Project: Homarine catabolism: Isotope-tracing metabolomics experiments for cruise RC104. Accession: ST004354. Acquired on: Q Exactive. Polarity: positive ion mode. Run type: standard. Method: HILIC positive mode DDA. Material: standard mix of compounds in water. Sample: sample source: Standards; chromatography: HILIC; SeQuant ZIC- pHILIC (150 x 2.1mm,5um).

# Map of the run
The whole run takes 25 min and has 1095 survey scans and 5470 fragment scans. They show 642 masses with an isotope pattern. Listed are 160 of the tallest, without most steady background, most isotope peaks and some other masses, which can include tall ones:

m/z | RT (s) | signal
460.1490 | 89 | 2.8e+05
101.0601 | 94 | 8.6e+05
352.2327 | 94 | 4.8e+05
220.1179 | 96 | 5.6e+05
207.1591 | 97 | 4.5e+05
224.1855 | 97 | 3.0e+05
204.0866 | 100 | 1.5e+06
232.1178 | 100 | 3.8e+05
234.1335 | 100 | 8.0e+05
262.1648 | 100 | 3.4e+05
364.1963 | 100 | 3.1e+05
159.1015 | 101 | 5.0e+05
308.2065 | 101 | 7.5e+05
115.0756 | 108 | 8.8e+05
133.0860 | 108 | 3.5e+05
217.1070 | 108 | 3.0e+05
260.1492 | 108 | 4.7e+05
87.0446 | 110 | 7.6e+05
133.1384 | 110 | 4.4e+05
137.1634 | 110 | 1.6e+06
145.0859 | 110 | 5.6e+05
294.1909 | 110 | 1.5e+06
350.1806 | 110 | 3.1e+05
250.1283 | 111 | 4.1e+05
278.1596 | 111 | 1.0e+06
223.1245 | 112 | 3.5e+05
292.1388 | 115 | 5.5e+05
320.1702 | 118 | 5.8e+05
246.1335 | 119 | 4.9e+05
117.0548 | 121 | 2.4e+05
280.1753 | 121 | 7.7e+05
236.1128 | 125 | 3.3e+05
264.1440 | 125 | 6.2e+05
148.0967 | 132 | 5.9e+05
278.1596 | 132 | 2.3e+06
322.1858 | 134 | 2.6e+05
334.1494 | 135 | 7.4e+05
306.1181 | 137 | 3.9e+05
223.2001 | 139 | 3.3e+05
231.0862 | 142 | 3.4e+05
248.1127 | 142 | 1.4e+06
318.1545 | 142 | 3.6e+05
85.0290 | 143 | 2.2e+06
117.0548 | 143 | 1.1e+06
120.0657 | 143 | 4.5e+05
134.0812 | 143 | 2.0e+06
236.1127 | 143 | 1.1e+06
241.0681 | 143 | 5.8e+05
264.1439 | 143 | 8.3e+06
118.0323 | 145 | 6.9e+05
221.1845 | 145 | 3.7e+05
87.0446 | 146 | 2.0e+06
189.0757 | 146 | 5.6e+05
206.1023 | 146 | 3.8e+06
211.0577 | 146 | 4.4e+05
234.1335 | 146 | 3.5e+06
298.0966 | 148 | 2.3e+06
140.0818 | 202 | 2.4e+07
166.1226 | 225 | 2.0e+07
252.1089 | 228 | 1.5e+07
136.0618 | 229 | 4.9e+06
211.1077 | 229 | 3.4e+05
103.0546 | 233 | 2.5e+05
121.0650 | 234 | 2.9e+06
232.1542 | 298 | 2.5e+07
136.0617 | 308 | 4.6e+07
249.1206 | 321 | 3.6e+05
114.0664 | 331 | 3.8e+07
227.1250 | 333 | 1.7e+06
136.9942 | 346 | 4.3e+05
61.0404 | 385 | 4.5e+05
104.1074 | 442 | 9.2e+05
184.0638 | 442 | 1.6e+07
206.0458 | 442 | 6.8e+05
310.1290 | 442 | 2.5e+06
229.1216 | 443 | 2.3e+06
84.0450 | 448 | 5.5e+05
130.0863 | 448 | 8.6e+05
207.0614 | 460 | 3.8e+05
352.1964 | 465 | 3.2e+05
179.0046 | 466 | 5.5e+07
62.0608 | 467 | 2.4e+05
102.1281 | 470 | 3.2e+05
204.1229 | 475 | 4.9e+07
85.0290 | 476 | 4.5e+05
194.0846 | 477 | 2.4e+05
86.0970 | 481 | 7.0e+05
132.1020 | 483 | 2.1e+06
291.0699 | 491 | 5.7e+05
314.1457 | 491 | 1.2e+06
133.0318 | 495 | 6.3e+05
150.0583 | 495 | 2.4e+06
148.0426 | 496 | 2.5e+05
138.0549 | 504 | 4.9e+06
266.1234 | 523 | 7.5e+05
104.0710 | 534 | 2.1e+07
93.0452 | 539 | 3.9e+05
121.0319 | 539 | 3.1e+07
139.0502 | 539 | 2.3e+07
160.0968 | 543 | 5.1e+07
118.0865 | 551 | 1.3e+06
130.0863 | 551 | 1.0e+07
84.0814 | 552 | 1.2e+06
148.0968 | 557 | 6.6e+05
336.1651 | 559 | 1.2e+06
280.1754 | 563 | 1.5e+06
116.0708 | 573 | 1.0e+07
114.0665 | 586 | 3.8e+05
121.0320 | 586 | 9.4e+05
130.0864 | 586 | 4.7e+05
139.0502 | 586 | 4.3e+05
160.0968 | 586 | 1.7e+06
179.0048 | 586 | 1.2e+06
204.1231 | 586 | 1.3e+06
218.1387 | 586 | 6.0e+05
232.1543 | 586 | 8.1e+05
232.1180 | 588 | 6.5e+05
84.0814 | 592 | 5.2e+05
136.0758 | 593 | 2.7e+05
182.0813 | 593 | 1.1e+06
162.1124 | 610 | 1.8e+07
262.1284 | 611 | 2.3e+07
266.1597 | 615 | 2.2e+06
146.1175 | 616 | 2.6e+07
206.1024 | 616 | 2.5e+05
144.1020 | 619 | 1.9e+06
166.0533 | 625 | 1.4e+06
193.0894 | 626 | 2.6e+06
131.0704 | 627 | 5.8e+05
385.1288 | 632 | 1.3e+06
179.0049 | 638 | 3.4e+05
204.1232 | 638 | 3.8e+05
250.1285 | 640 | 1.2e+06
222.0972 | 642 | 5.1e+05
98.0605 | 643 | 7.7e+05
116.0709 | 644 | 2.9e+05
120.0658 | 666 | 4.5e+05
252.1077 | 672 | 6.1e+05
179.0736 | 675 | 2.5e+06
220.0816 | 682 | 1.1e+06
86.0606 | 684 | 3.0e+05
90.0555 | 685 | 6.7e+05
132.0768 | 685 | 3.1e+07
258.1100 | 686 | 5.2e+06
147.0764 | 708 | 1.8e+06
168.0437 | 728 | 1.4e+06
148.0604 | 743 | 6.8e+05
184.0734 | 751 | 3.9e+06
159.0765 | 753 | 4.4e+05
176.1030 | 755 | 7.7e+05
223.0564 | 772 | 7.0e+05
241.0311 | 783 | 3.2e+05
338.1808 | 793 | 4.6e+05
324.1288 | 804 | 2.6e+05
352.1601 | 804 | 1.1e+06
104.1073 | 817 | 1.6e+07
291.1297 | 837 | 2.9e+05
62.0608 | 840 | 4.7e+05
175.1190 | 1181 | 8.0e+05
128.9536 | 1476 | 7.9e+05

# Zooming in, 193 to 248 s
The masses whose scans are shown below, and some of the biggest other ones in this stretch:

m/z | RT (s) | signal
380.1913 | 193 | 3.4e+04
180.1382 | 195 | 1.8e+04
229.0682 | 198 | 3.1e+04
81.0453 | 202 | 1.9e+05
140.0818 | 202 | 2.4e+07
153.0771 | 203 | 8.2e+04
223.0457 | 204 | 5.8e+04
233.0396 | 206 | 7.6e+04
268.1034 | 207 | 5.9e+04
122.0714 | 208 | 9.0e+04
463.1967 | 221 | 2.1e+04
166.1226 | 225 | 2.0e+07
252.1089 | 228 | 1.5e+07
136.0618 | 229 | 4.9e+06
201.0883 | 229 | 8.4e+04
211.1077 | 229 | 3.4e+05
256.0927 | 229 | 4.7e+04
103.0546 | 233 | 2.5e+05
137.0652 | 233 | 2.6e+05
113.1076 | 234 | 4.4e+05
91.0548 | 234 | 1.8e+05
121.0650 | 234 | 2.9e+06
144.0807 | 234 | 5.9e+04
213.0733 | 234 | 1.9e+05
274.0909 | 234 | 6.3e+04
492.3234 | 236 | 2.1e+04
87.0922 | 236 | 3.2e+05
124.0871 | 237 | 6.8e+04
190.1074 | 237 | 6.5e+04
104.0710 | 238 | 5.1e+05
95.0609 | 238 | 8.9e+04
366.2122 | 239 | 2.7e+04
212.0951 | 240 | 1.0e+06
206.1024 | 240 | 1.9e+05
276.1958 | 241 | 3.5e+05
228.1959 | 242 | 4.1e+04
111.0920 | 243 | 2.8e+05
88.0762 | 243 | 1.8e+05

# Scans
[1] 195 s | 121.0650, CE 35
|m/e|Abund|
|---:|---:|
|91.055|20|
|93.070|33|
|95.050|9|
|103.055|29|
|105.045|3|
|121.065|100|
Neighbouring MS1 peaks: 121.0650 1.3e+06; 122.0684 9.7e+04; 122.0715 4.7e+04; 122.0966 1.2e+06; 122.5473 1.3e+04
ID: The ion is C8H9O+. Estimated probability 1.00.
Peaks:
- 91.055: C7H7+
- 93.070: C7H9+
- 95.050: C6H7O+
- 103.055: C8H7+
- 121.065: C8H9O+ (precursor)

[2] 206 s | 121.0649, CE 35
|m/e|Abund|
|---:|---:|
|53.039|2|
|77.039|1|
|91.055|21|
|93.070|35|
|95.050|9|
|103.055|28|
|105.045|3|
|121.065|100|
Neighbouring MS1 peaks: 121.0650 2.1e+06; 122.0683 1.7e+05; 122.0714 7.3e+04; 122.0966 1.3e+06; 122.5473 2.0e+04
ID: The ion is C8H9O+. Estimated probability 1.00.
Peaks:
- 53.039: C4H5+
- 77.039: C6H5+
- 91.055: C7H7+
- 93.070: C7H9+
- 95.050: C6H7O+
- 103.055: C8H7+
- 121.065: C8H9O+ (precursor)

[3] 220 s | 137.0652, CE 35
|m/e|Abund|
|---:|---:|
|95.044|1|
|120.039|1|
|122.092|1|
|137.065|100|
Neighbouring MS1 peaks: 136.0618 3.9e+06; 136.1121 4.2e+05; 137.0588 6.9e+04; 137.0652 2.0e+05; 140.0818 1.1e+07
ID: The ion is C5H6N5+. The selected precursor is its M+1 isotope peak.

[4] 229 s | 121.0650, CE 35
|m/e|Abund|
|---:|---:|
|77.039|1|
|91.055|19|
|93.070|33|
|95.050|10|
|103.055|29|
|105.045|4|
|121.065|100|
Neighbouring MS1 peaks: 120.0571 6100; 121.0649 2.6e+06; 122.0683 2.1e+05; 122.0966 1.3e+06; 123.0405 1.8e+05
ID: The ion is C8H9O+. Estimated probability 1.00.
Peaks:
- 77.039: C6H5+
- 91.055: C7H7+
- 93.070: C7H9+
- 95.050: C6H7O+
- 103.055: C8H7+
- 121.065: C8H9O+ (precursor)

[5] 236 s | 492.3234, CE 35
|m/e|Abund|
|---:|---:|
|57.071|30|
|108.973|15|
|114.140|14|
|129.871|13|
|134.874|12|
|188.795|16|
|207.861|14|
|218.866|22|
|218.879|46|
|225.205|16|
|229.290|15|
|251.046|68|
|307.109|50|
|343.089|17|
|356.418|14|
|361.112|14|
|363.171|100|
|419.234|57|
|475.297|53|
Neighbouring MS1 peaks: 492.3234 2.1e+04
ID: The ion is C28H47NO4P+. A better scan would help confirm this.

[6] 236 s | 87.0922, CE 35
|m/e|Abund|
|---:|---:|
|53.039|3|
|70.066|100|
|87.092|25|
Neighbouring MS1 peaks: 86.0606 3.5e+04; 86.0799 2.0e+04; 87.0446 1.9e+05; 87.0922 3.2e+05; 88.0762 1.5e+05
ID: C4H11N2+; most likely C4H10N2 as [M+H]+. No structure assigned. Estimated probability 0.85.
Chance of each structure for C4H10N2 [M+H]+:
- 2-methylprop-1-ene-1,1-diamine, CC(C)=C(N)N (11%)
- 1-imino-2-methylpropan-2-amine, CC(C)(N)C=N (4%)
- but-3-ene-1,1-diamine, C=CCC(N)N (4%)
- 2-(methylideneamino)propan-2-amine, C=NC(C)(C)N (4%)
- pyrrolidin-3-amine, NC1CCNC1 (3%)
- none of these (74%)
Peaks:
- 70.066: C4H8N+
- 87.092: C4H11N2+ (precursor)

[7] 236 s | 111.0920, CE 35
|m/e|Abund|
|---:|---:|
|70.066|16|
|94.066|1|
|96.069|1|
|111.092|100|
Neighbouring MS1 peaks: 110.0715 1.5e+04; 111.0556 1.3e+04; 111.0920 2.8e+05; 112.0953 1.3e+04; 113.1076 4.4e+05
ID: The ion is C6H11N2+. Estimated probability 0.99.
Peaks:
- 70.066: C4H8N+
- 111.092: C6H11N2+ (precursor)

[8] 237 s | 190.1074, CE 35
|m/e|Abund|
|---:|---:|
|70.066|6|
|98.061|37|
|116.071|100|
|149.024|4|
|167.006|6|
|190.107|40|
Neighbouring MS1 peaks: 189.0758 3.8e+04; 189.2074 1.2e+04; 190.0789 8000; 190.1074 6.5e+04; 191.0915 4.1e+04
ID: The ion is C8H16NO4+. Estimated probability 1.00.
Peaks:
- 70.066: C4H8N+
- 98.061: C5H8NO+
- 116.071: C5H10NO2+
- 190.107: C8H16NO4+ (precursor)

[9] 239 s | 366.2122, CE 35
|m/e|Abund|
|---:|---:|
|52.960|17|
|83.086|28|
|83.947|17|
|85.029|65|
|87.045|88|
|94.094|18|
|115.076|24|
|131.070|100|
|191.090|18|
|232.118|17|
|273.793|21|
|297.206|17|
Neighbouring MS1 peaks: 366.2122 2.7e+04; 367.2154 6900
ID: C16H32NO8+; most likely C16H28O8 as [M+NH4]+. No structure assigned. Estimated probability 0.79.
Peaks:
- 83.086: C6H11+
- 85.029: C4H5O2+
- 87.045: C4H7O2+
- 115.076: C6H11O2+
- 131.070: C6H11O3+
- 232.118: C10H18NO5+

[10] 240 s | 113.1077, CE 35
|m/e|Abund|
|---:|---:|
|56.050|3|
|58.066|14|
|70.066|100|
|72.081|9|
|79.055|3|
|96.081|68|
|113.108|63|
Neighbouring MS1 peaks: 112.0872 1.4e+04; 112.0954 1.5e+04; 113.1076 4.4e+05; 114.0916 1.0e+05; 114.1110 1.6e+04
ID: C6H13N2+; most likely C6H12N2 as [M+H]+. No structure assigned. Estimated probability 0.96.
Peaks:
- 58.066: C3H8N+
- 70.066: C4H8N+
- 72.081: C4H10N+
- 96.081: C6H10N+
- 113.108: C6H13N2+ (precursor)

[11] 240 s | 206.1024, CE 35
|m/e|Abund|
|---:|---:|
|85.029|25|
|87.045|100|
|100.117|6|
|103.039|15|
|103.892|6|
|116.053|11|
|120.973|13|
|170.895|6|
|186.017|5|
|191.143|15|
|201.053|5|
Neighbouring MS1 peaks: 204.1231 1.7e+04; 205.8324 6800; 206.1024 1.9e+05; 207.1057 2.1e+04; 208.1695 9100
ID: Best ion formula, uncertain: C8H16NO5+. This spectrum alone may not be enough to confirm it. Estimated probability 0.83.
Peaks:
- 85.029: C4H5O2+
- 87.045: C4H7O2+
- 103.039: C4H7O3+

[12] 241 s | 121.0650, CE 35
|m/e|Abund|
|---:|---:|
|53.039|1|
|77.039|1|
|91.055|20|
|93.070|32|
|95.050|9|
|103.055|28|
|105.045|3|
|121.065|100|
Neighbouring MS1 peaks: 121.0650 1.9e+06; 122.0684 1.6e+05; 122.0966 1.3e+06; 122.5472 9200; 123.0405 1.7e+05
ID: The ion is C8H9O+. Estimated probability 1.00.
Peaks:
- 91.055: C7H7+
- 93.070: C7H9+
- 95.050: C6H7O+
- 103.055: C8H7+
- 121.065: C8H9O+ (precursor)

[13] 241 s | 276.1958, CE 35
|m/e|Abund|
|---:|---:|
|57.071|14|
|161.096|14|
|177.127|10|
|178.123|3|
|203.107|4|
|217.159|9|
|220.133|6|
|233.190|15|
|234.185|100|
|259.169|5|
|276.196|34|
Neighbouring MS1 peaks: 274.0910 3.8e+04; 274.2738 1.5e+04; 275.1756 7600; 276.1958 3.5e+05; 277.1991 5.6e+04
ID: The ion is C17H26NO2+. Estimated probability 0.93.
Chance of each structure for C17H25NO2 [M+H]+:
- CC(C)(C)c1cc(C2CC(=O)N2)cc(C(C)(C)C)c1O (in silico) (10%)
- 3-(3,5-ditert-butyl-2-hydroxyphenyl)prop-2-enamide, CC(C)(C)c1cc(C=CC(N)=O)c(O)c(C(C)(C)C)c1 (3%)
- none of these (87%)
Peaks:
- 57.071: C4H9+
- 161.096: C11H13O+
- 177.127: C12H17O+
- 217.159: C15H21O+
- 220.133: C13H18NO2+
- 233.190: C16H25O+
- 234.185: C15H24NO+
- 259.169: C17H23O2+
- 276.196: C17H26NO2+ (precursor)

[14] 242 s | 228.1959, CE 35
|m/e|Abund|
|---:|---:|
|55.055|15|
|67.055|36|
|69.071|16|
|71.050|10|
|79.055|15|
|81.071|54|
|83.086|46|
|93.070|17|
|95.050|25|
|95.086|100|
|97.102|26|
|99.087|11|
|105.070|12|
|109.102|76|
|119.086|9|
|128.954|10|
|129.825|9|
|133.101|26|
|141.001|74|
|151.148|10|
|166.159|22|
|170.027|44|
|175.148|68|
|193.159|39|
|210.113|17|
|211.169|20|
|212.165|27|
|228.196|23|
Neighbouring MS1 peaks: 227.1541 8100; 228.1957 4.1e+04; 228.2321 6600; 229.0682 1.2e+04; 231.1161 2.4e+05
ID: C13H26NO2+; most likely C13H25NO2 as [M+H]+. No structure assigned. Estimated probability 0.73.
Chance of each structure for C13H25NO2 [M+H]+:
- 13-aminotridec-8-enoic acid, NCCCCC=CCCCCCCC(=O)O (33%)
- none of these (67%)
Peaks:
- 55.055: C4H7+
- 67.055: C5H7+
- 69.071: C5H9+
- 71.050: C4H7O+
- 79.055: C6H7+
- 81.071: C6H9+
- 83.086: C6H11+
- 93.070: C7H9+
- 95.050: C6H7O+
- 95.086: C7H11+
- 97.102: C7H13+
- 105.070: C8H9+
- 109.102: C8H13+
- 119.086: C9H11+
- 133.101: C10H13+
- 151.148: C11H19+
- 166.159: C11H20N+
- 175.148: C13H19+
- 193.159: C13H21O+
- 211.169: C13H23O2+
- 212.165: C12H22NO2+
- 228.196: C13H26NO2+ (precursor)

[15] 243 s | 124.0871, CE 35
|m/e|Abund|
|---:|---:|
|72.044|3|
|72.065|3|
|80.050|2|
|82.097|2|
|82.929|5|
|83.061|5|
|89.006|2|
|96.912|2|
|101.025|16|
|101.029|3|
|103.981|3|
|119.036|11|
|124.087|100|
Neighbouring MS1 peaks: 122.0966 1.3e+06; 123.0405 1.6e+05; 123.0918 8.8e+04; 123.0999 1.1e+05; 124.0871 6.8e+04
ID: By mass alone: 83.061 C4H7N2+.

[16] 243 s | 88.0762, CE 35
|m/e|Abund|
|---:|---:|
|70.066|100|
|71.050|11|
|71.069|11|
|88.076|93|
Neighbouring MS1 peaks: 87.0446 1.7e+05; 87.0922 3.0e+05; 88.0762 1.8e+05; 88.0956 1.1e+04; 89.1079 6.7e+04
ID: C4H10NO+; most likely C4H9NO as [M+H]+. No structure assigned. Estimated probability 0.84.
Chance of each structure for C4H9NO [M+H]+:
- 3-aminobut-3-en-2-ol, C=C(N)C(C)O (8%)
- 2-(methylideneamino)propan-1-ol, C=NC(C)CO (3%)
- none of these (89%)
Peaks:
- 70.066: C4H8N+
- 71.050: C4H7O+
- 88.076: C4H10NO+ (precursor)

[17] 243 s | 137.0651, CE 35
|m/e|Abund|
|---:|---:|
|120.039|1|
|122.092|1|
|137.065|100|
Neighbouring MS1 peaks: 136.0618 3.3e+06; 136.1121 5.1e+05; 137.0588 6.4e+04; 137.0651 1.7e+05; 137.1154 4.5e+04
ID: The ion is C5H6N5+. The selected precursor is its M+1 isotope peak.

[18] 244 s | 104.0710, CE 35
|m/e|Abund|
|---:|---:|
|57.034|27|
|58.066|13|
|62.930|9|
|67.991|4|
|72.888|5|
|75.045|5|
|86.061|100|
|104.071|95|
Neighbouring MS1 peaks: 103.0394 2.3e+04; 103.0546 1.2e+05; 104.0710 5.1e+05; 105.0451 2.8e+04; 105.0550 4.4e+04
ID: [M+H]+ of C4H9NO2, probably 3-aminoisobutanoic acid, CC(CN)C(=O)O. Estimated probability 0.79.
Chance of each structure for C4H9NO2 [M+H]+:
- 3-aminoisobutanoic acid, CC(CN)C(=O)O (79%)
- none of these (21%)
Peaks:
- 57.034: C3H5O+
- 58.066: C3H8N+
- 75.045: C3H7O2+
- 86.061: C4H8NO+
- 104.071: C4H10NO2+ (precursor)

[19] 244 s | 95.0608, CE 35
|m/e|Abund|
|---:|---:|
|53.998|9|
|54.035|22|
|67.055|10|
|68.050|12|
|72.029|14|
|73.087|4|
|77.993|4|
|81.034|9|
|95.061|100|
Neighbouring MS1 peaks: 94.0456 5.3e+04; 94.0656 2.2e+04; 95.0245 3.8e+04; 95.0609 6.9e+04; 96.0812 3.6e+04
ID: Neutral losses: HCN to 68.050. By mass alone: 68.050 C4H6N+. The spectrum may be mixed.

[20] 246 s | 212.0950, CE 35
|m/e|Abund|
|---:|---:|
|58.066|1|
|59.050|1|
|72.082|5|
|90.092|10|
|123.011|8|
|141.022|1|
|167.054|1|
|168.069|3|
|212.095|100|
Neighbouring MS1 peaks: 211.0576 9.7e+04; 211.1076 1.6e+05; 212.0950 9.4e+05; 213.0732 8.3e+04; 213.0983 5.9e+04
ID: The ion is C7H18NO4S+. Estimated probability 1.00.
Peaks:
- 58.066: C3H8N+
- 59.050: C3H7O+
- 72.082: C4H10N+
- 90.092: C4H12NO+
- 123.011: C3H7O3S+
- 141.022: C3H9O4S+
- 168.069: C5H14NO3S+
- 212.095: C7H18NO4S+ (precursor)

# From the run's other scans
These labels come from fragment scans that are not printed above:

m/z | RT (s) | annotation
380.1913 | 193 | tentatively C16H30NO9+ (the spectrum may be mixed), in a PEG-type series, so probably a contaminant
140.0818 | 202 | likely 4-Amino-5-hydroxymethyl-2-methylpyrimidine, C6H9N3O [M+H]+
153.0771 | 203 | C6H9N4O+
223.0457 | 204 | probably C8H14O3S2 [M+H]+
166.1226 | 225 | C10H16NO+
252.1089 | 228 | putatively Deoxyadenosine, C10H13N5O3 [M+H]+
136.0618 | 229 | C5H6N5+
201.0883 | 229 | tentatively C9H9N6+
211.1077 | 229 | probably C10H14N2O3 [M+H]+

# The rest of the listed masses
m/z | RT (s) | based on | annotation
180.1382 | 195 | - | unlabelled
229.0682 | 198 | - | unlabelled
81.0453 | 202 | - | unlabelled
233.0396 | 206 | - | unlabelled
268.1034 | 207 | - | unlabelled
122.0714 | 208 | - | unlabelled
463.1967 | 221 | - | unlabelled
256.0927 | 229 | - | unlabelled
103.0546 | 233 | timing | probably an in-source fragment of the molecule that gives 121.0650 (C8H9O+)
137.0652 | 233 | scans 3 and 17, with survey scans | probably an isotope peak of 136.0618
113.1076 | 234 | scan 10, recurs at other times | probably C6H12N2 [M+H]+ (perhaps background, or a peak's tail)
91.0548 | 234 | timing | probably an in-source fragment of the molecule that gives 121.0650 (C8H9O+)
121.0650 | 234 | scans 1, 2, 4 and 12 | C8H9O+
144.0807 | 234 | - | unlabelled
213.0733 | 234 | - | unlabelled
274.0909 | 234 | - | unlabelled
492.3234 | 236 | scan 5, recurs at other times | probably C28H47NO4P+ (perhaps background, or a peak's tail)
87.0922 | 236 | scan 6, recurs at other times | probably C4H10N2 [M+H]+ (perhaps background, or a peak's tail)
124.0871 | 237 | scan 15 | unlabelled
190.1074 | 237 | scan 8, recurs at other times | C8H16NO4+ (perhaps background, or a peak's tail)
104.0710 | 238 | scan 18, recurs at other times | likely 3-aminoisobutanoic acid, C4H9NO2 [M+H]+ (perhaps background, or a peak's tail)
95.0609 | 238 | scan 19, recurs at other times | unlabelled (perhaps background, or a peak's tail)
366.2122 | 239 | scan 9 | probably C16H28O8 [M+NH4]+
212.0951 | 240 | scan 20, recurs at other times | C7H18NO4S+ (perhaps background, or a peak's tail)
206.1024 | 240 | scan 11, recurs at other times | tentatively C8H16NO5+ (perhaps background, or a peak's tail)
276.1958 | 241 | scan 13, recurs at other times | C17H26NO2+ (perhaps background, or a peak's tail)
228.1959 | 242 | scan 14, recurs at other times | probably C13H25NO2 [M+H]+ (perhaps background, or a peak's tail)
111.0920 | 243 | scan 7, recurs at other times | C6H11N2+ (perhaps background, or a peak's tail)
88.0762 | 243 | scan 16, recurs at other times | probably C4H9NO [M+H]+ (perhaps background, or a peak's tail)